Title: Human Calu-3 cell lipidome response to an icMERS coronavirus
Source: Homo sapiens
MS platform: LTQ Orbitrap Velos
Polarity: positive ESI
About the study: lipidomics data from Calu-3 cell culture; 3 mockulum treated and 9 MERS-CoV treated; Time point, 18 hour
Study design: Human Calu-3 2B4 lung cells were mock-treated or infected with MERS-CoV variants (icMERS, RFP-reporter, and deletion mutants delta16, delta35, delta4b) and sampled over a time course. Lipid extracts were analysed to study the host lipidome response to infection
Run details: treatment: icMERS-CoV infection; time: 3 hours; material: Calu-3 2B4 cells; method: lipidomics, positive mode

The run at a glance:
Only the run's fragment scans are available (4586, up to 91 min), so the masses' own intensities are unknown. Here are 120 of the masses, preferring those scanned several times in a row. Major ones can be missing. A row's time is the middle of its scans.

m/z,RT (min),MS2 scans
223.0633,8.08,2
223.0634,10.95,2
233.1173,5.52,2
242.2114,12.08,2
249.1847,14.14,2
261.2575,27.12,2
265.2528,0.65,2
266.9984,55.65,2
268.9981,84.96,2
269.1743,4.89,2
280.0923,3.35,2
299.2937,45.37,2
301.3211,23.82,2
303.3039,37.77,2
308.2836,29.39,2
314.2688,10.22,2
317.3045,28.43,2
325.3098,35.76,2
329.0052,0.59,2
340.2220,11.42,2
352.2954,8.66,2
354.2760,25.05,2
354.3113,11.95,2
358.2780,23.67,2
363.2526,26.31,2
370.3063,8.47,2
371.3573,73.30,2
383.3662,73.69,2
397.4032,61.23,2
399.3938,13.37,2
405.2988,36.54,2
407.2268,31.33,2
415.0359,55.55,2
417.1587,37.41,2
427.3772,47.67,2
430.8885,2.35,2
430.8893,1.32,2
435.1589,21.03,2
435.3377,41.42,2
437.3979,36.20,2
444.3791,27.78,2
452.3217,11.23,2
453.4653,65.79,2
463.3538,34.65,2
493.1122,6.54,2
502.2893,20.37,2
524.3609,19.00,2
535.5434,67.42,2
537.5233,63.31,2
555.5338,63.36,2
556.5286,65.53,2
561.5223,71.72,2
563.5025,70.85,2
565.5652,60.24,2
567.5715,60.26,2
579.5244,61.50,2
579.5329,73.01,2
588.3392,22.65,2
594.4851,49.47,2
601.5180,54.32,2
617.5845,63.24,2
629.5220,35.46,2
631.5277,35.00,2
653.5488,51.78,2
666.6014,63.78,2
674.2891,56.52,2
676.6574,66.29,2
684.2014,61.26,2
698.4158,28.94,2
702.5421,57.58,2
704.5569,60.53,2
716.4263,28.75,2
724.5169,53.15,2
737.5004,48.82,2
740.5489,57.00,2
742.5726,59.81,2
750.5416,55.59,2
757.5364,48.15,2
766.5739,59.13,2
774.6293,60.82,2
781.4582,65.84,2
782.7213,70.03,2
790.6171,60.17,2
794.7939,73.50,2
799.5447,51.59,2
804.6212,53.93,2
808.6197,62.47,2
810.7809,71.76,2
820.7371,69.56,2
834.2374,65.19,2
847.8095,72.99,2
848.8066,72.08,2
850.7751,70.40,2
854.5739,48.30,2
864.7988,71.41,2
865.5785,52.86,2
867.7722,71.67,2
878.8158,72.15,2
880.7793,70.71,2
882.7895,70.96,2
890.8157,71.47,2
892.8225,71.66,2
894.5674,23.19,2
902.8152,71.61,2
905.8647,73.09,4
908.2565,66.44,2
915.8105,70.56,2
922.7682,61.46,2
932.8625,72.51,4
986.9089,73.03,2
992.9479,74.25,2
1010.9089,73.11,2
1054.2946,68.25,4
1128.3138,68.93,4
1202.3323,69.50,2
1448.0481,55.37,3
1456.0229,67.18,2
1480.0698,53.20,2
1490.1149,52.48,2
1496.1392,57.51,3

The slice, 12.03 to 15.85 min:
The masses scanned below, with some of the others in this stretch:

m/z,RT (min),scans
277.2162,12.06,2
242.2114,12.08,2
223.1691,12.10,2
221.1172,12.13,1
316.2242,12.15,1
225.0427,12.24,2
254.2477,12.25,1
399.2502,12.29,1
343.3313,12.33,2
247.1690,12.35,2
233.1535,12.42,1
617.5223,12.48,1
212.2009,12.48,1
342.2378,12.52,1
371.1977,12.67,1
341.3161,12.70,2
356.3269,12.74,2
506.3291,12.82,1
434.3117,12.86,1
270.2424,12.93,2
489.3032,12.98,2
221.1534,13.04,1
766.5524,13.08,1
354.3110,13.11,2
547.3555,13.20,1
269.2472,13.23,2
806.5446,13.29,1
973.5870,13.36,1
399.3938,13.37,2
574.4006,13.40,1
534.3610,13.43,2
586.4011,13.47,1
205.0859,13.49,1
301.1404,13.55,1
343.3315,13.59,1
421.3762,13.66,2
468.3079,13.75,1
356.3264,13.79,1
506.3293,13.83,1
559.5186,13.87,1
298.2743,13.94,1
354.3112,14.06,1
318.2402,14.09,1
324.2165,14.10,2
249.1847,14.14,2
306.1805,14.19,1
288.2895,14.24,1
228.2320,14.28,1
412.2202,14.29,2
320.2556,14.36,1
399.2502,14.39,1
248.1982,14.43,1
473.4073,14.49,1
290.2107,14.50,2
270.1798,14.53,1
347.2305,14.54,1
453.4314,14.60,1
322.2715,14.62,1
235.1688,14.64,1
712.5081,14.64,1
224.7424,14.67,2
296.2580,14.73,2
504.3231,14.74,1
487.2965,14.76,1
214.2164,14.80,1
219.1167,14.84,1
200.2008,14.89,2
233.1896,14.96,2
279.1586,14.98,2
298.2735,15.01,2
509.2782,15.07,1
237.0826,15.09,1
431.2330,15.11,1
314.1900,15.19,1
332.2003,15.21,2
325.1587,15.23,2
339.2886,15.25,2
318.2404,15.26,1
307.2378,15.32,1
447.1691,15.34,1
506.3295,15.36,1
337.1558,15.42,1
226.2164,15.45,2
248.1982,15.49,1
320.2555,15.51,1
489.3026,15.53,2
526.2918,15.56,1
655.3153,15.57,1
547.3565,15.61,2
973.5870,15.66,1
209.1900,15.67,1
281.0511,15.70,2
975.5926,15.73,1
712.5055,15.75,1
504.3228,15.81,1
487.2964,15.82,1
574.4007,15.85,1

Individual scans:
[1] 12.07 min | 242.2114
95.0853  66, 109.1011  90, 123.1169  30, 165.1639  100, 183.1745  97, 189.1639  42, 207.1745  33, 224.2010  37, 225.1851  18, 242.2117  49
Ion formula C14H28NO2+; adduct and structure open. (p = 1.00).
Peak formulas, by exact mass: 242.2117: C14H28NO2+ precursor; 225.1851: C14H25O2+ (NH3 lost); 224.2010: C14H26NO+ (H2O lost); 207.1745: C14H23O+ (H2O + NH3 lost); 189.1639: C14H21+ (2 H2O + NH3 lost); 183.1745: C12H23O+ (C2H5NO lost); 165.1639: C12H21+ (C2H7NO2 lost); 123.1169: C9H15+ (C5H13NO2 lost); 109.1011: C8H13+ (C6H15NO2 lost); 95.0853: C7H11+ (C7H17NO2 lost)

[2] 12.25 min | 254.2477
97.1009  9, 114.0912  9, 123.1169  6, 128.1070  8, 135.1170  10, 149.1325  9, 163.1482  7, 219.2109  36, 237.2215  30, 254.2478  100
Ion C16H32NO+, likely [M+H]+ of C16H31NO; structure open. (p = 0.91). Likely class: Fatty Acyls.
Peak formulas, by exact mass: 254.2478: C16H32NO+ precursor; 237.2215: C16H29O+ (NH3 lost); 219.2109: C16H27+ (H2O + NH3 lost); 135.1170: C10H15+; 128.1070: C7H14NO+ (C9H18 lost); 123.1169: C9H15+ (C7H17NO lost); 114.0912: C6H12NO+ (C10H20 lost); 97.1009: C7H13+ (C9H19NO lost)

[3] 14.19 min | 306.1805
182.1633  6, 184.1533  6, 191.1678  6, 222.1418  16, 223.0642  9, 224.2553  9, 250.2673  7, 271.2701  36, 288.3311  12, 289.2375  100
Best ion formula, uncertain: C16H24N3O3+. A better scan would help confirm this. Some main peaks are unassigned, so the spectrum may be mixed.

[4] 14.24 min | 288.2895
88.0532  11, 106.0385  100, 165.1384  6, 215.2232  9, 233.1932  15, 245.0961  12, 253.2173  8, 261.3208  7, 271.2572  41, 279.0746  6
Best ion formula, uncertain: C17H38NO2+. Some main peaks are unassigned, so the spectrum may be mixed.

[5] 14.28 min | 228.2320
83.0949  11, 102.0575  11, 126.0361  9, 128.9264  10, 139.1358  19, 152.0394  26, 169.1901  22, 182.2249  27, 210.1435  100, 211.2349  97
Best ion formula, uncertain: C14H30NO+. A better scan would help confirm this. Some main peaks are unassigned, so the spectrum may be mixed.

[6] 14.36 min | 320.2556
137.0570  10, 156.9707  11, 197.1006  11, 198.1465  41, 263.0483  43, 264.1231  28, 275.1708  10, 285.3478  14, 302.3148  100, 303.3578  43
Ion formula C18H35NNaO2+; adduct and structure open. Another ion of the same compound would help confirm this.

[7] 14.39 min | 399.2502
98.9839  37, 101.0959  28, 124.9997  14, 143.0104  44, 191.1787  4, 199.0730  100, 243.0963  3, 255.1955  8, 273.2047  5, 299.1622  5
[M+H]+ of C18H39O7P, probably Tri(butoxyethyl)phosphate, CCCCOCCOP(=O)(OCCOCCCC)OCCOCCCC. (p = 0.88). Likely class: Organic phosphoric acids and derivatives.
Ranked candidates for C18H39O7P [M+H]+: Tri(butoxyethyl)phosphate, CCCCOCCOP(=O)(OCCOCCCC)OCCOCCCC (88%); none of these (12%)
Peak formulas, by exact mass: 299.1622: C12H28O6P+ (C6H12O lost); 255.1955: C15H27O3+; 199.0730: C6H16O5P+; 191.1787: C14H23+; 143.0104: C2H8O5P+; 124.9997: C2H6O4P+; 101.0959: C6H13O+; 98.9839: H4O4P+

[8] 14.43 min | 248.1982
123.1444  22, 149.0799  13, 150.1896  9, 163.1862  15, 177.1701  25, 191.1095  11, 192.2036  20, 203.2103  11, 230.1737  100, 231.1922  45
Best ion formula, uncertain: C14H27NNaO+. Another ion of the same compound would help confirm this. Some main peaks are unassigned, so the spectrum may be mixed.

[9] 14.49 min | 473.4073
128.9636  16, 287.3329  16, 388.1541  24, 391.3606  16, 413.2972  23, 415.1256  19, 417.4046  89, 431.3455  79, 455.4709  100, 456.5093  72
Best ion formula, uncertain: C28H54N2NaO2+. Another ion of the same compound would help confirm this. Some main peaks are unassigned, so the spectrum may be mixed.

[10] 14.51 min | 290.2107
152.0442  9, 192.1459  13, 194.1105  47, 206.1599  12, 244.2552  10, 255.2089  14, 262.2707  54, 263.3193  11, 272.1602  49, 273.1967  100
Best ion formula, uncertain: C18H28NO2+. Some main peaks are unassigned, so the spectrum may be mixed.

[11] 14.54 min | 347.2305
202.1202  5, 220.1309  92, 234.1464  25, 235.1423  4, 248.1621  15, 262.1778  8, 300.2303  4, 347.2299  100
Best ion formula, uncertain: C18H32N2NaO3+. (p = 0.56).
Peak formulas, by exact mass: 347.2299: C18H32N2NaO3+ precursor; 262.1778: C14H25NNaO2+ (C4H7NO lost); 248.1621: C13H23NNaO2+ (C5H9NO lost); 235.1423: C11H20N2NaO2+ (C7H12O lost); 234.1464: C12H21NNaO2+ (C6H11NO lost); 220.1309: C11H19NNaO2+ (C7H13NO lost); 202.1202: C11H17NNaO+ (C7H15NO2 lost)

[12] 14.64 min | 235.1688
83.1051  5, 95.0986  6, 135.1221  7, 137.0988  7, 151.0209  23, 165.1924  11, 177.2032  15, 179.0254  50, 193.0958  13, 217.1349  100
Ion formula C15H23O2+; adduct and structure open. A better scan would help confirm this. Some main peaks are unassigned, so the spectrum may be mixed.

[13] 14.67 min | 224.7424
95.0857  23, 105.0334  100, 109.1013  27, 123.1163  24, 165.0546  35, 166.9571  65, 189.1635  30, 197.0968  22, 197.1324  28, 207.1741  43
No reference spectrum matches. No confident formula.

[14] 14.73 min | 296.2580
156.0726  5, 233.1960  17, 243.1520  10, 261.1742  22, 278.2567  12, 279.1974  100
Ion formula C18H34NO2+; adduct and structure open. A better scan would help confirm this. Some main peaks are unassigned, so the spectrum may be mixed.

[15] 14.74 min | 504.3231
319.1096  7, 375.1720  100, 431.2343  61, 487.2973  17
Best ion formula, uncertain: C29H47NO4P+. (p = 0.59).
Ranked candidates for C29H43O4P [M+NH4]+: CC(C)(C)c1cc2c(c(C(C)(C)C)c1)OP(=O)(O)Oc1c(cc(C(C)(C)C)cc1C(C)(C)C)C2 (47%); none of these (53%)
Peak formulas, by exact mass: 487.2973: C29H44O4P+ (NH3 lost); 431.2343: C25H36O4P+ (C4H11N lost); 375.1720: C21H28O4P+ (C8H19N lost); 319.1096: C17H20O4P+ (C12H27N lost)

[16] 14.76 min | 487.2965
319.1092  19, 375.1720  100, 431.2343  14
Tentatively CC(C)(C)c1cc2c(c(C(C)(C)C)c1)OP(=O)(O)Oc1c(cc(C(C)(C)C)cc1C(C)(C)C)C2 (C29H43O4P, [M+H]+). (p = 0.54). Likely class: Organic phosphoric acids and derivatives.
Ranked candidates for C29H43O4P [M+H]+: CC(C)(C)c1cc2c(c(C(C)(C)C)c1)OP(=O)(O)Oc1c(cc(C(C)(C)C)cc1C(C)(C)C)C2 (54%); CC(C)(C)c1ccc2c(C(C)(C)C)c1Cc1c(C(C)(C)C)ccc(c1C(C)(C)C)OP(=O)(O)O2 (4%); COP1(=O)Oc2c(cc(C(C)(C)C)cc2C(C)(C)C)-c2cc(C(C)(C)C)cc(C(C)(C)C)c2O1 (4%); CC(C)(C)c1cc2c(c(C(C)(C)C)c1)Cc1c(cc(C(C)(C)C)cc1C(C)(C)C)OP(=O)(O)O2 (4%); none of these (34%)
Peak formulas, by exact mass: 431.2343: C25H36O4P+ (C4H8 lost); 375.1720: C21H28O4P+ (C8H16 lost); 319.1092: C17H20O4P+ (C12H24 lost)

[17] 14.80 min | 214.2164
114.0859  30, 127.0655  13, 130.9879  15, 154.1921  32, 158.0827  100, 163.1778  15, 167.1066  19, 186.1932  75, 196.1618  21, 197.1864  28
Best ion formula, uncertain: C13H28NO+. A better scan would help confirm this. Some main peaks are unassigned, so the spectrum may be mixed.

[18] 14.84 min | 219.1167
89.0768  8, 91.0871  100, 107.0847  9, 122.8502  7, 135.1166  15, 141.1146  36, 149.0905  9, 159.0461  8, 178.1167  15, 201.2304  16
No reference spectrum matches. No confident formula. Fragments with one fitting formula: 91.0871 C3H11N2O+.

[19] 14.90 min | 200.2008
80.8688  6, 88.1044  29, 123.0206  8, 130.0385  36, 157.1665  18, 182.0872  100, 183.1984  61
Ion C12H26NO+, likely [M+H]+ of C12H25NO; structure open. Some main peaks are unassigned, so the spectrum may be mixed.

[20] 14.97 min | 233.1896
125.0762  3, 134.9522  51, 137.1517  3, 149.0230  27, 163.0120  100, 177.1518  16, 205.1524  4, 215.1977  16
Ion formula C16H25O+; adduct and structure open. A better scan would help confirm this. Some main peaks are unassigned, so the spectrum may be mixed.

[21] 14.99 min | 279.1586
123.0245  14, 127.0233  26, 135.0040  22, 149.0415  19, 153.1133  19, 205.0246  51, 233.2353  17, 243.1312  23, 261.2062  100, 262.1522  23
Best ion formula, uncertain: C16H23O4+. Some main peaks are unassigned, so the spectrum may be mixed.

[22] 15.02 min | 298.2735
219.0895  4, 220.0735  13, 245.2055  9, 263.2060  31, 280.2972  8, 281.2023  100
Best ion formula, uncertain: C18H36NO2+. A better scan would help confirm this. Some main peaks are unassigned, so the spectrum may be mixed.

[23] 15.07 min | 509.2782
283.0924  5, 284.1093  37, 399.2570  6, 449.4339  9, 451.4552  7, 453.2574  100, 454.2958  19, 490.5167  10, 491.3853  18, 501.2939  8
Best ion formula, uncertain: C29H43NaO4P+. Another ion of the same compound would help confirm this.

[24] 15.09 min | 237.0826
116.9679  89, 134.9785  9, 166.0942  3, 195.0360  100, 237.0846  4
Reads as inorganic or metal-containing ion. (p = 0.93)

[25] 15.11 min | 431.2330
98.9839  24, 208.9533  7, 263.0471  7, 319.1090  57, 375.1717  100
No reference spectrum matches. Tentative formulas, best first: C25H36O4P+ 0.19. Losses from the precursor: C4H8 to 375.1717.

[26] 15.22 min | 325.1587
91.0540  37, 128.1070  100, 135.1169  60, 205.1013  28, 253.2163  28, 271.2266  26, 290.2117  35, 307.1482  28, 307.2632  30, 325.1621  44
Best ion formula, uncertain: C24H21O+. A better scan would help confirm this.

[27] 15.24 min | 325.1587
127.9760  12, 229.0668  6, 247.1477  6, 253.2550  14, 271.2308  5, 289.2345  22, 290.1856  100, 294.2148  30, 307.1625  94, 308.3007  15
Best ion formula, uncertain: C24H21O+. A better scan would help confirm this. Some main peaks are unassigned, so the spectrum may be mixed.

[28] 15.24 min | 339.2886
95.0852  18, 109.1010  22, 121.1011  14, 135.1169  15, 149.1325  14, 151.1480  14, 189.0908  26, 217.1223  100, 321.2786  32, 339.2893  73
Ion formula C21H39O3+; adduct and structure open. (p = 0.99).
Peak formulas, by exact mass: 339.2893: C21H39O3+ precursor; 321.2786: C21H37O2+ (H2O lost); 151.1480: C11H19+ (C10H20O3 lost); 149.1325: C11H17+ (C10H22O3 lost); 135.1169: C10H15+; 121.1011: C9H13+; 109.1010: C8H13+; 95.0852: C7H11+

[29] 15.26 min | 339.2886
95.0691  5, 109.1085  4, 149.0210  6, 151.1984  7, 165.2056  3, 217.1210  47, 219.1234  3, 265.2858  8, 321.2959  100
Ion formula C21H39O3+; adduct and structure open. A better scan would help confirm this. Some main peaks are unassigned, so the spectrum may be mixed.

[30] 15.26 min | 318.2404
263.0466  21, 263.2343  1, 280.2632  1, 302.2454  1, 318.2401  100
Ion formula C18H33NNaO2+; adduct and structure open. Another ion of the same compound would help confirm this.

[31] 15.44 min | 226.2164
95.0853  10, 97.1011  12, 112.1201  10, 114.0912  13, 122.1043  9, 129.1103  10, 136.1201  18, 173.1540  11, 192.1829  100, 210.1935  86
Ion formula C14H28NO+; adduct and structure open. A better scan would help confirm this. Some main peaks are unassigned, so the spectrum may be mixed.

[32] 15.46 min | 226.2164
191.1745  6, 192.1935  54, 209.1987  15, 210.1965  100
Ion formula C14H28NO+; adduct and structure open. A better scan would help confirm this.

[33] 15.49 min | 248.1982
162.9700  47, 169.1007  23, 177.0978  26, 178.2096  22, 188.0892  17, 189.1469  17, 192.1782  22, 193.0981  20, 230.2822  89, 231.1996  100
Best ion formula, uncertain: C14H27NNaO+. Another ion of the same compound would help confirm this. Some main peaks are unassigned, so the spectrum may be mixed.

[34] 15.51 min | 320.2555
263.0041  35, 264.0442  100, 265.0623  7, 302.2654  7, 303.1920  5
Best ion formula, uncertain: C18H35NNaO2+. Another ion of the same compound would help confirm this. Some main peaks are unassigned, so the spectrum may be mixed.

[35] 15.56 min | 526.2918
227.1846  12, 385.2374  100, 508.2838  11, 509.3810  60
Tentatively the lipid LPE 22:6 (C27H44NO7P, [M+H]+). A better scan would help confirm this. (p = 0.67).
Peak formulas, by exact mass: 508.2838: C27H43NO6P+ (H2O lost); 385.2374: C24H33O4+

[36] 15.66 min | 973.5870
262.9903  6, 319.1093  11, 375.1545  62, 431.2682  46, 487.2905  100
Best ion formula, uncertain: C58H87O8P2+. A better scan would help confirm this. (p = 0.82).
Peak formulas, by exact mass: 431.2682: C19H45O6P2+; 319.1093: C17H20O4P+

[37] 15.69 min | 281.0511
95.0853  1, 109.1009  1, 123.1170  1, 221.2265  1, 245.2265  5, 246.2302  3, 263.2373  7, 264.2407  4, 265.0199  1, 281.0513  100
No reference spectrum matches. No confident formula.

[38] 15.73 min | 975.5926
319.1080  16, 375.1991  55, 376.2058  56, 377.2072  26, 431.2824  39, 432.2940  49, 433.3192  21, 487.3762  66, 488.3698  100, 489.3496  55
Best ion formula, uncertain: C58H87O8P2+. What was isolated is the M+2 isotope of that ion. (p = 0.68)

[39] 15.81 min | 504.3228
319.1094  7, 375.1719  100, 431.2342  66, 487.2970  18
Best ion formula, uncertain: C29H47NO4P+. (p = 0.59).
Ranked candidates for C29H43O4P [M+NH4]+: CC(C)(C)c1cc2c(c(C(C)(C)C)c1)OP(=O)(O)Oc1c(cc(C(C)(C)C)cc1C(C)(C)C)C2 (47%); none of these (53%)
Peak formulas, by exact mass: 487.2970: C29H44O4P+ (NH3 lost); 431.2342: C25H36O4P+ (C4H11N lost); 375.1719: C21H28O4P+ (C8H19N lost); 319.1094: C17H20O4P+ (C12H27N lost)

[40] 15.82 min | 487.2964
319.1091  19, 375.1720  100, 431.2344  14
Tentatively CC(C)(C)c1cc2c(c(C(C)(C)C)c1)OP(=O)(O)Oc1c(cc(C(C)(C)C)cc1C(C)(C)C)C2 (C29H43O4P, [M+H]+). (p = 0.54). Likely class: Organic phosphoric acids and derivatives.
Ranked candidates for C29H43O4P [M+H]+: CC(C)(C)c1cc2c(c(C(C)(C)C)c1)OP(=O)(O)Oc1c(cc(C(C)(C)C)cc1C(C)(C)C)C2 (54%); CC(C)(C)c1ccc2c(C(C)(C)C)c1Cc1c(C(C)(C)C)ccc(c1C(C)(C)C)OP(=O)(O)O2 (4%); COP1(=O)Oc2c(cc(C(C)(C)C)cc2C(C)(C)C)-c2cc(C(C)(C)C)cc(C(C)(C)C)c2O1 (4%); CC(C)(C)c1cc2c(c(C(C)(C)C)c1)Cc1c(cc(C(C)(C)C)cc1C(C)(C)C)OP(=O)(O)O2 (4%); none of these (34%)
Peak formulas, by exact mass: 431.2344: C25H36O4P+ (C4H8 lost); 375.1720: C21H28O4P+ (C8H16 lost); 319.1091: C17H20O4P+ (C12H24 lost)

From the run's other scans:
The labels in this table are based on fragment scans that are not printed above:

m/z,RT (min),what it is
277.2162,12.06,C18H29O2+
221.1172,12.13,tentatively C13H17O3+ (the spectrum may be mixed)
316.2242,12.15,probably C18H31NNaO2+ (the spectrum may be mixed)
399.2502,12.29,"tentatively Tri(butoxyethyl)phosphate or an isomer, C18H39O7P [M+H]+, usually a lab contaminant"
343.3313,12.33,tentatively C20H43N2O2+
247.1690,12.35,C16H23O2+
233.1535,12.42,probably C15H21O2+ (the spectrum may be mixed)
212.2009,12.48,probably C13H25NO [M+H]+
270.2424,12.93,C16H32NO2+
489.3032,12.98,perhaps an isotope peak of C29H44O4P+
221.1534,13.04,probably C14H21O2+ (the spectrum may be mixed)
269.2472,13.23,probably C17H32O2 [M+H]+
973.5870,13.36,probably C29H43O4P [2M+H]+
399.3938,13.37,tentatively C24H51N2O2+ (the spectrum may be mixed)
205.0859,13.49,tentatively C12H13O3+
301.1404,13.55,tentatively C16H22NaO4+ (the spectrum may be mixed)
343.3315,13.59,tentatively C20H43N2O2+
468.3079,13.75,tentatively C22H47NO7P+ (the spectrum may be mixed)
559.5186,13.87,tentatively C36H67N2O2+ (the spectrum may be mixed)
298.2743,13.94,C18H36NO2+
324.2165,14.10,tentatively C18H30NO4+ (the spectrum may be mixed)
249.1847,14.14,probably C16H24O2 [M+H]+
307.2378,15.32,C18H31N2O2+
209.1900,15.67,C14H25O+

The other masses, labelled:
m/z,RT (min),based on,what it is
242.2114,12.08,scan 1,C14H28NO2+
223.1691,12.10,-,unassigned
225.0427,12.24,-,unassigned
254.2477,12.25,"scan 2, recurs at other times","probably C16H31NO [M+H]+ (perhaps background, or a peak's tail)"
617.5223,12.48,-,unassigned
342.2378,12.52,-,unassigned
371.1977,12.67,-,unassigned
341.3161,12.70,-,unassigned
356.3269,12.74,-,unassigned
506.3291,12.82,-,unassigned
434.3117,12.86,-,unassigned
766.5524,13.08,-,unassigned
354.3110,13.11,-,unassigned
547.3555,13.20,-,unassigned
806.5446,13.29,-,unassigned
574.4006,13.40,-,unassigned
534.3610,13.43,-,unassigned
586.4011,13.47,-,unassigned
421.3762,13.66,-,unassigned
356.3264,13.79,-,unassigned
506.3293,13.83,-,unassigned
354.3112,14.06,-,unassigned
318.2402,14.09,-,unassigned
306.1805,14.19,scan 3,tentatively C16H24N3O3+ (the spectrum may be mixed)
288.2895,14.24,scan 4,tentatively C17H38NO2+ (the spectrum may be mixed)
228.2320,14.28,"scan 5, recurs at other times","tentatively C14H30NO+ (the spectrum may be mixed) (perhaps background, or a peak's tail)"
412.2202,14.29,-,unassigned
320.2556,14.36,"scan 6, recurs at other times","probably C18H35NNaO2+ (perhaps background, or a peak's tail)"
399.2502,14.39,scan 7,"likely Tri(butoxyethyl)phosphate, C18H39O7P [M+H]+, usually a lab contaminant"
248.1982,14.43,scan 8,tentatively C14H27NNaO+ (the spectrum may be mixed)
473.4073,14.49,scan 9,tentatively C28H54N2NaO2+ (the spectrum may be mixed)
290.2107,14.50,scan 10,tentatively C18H28NO2+ (the spectrum may be mixed)
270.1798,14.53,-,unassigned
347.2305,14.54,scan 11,tentatively C18H32N2NaO3+
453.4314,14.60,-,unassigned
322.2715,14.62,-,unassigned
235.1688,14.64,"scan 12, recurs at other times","probably C15H23O2+ (the spectrum may be mixed) (perhaps background, or a peak's tail)"
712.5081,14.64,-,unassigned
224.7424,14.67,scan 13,unassigned
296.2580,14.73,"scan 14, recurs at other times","probably C18H34NO2+ (the spectrum may be mixed) (perhaps background, or a peak's tail)"
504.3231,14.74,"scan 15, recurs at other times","tentatively C29H47NO4P+ (perhaps background, or a peak's tail)"
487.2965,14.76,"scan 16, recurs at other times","tentatively CC(C)(C)c1cc2c(c(C(C)(C)C)c1)OP(=O)(O)Oc1c(cc(C(C)(C)C)cc1C(C)(C)C)C2, C29H43O4P [M+H]+, usually a lab contaminant (perhaps background, or a peak's tail)"
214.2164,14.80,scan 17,tentatively C13H28NO+ (the spectrum may be mixed)
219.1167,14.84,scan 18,unassigned
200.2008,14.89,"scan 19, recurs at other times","probably C12H25NO [M+H]+ (the spectrum may be mixed) (perhaps background, or a peak's tail)"
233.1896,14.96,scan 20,probably C16H25O+ (the spectrum may be mixed)
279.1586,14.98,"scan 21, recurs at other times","tentatively C16H23O4+ (the spectrum may be mixed) (perhaps background, or a peak's tail)"
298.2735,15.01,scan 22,tentatively C18H36NO2+ (the spectrum may be mixed)
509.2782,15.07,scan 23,tentatively C29H43NaO4P+
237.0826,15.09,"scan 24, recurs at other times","probably an inorganic or metal-containing ion (perhaps background, or a peak's tail)"
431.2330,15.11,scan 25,unassigned
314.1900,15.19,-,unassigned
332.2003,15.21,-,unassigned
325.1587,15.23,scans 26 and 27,tentatively C24H21O+
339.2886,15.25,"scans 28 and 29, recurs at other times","C21H39O3+ (perhaps background, or a peak's tail)"
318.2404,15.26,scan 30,probably C18H33NNaO2+
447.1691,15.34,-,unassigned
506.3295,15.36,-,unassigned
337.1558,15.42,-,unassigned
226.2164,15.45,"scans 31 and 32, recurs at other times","probably C14H28NO+ (the spectrum may be mixed) (perhaps background, or a peak's tail)"
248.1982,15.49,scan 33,tentatively C14H27NNaO+ (the spectrum may be mixed)
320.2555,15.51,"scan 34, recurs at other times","tentatively C18H35NNaO2+ (the spectrum may be mixed) (perhaps background, or a peak's tail)"
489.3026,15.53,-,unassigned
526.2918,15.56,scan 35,"tentatively LPE 22:6, C27H44NO7P [M+H]+"
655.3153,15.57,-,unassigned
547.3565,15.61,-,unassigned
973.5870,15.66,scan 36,tentatively C58H87O8P2+
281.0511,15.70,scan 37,unassigned
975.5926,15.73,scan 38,perhaps an isotope peak of C58H87O8P2+
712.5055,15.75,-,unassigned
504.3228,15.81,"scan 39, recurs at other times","tentatively C29H47NO4P+ (perhaps background, or a peak's tail)"
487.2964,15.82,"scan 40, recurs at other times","tentatively CC(C)(C)c1cc2c(c(C(C)(C)C)c1)OP(=O)(O)Oc1c(cc(C(C)(C)C)cc1C(C)(C)C)C2, C29H43O4P [M+H]+, usually a lab contaminant (perhaps background, or a peak's tail)"
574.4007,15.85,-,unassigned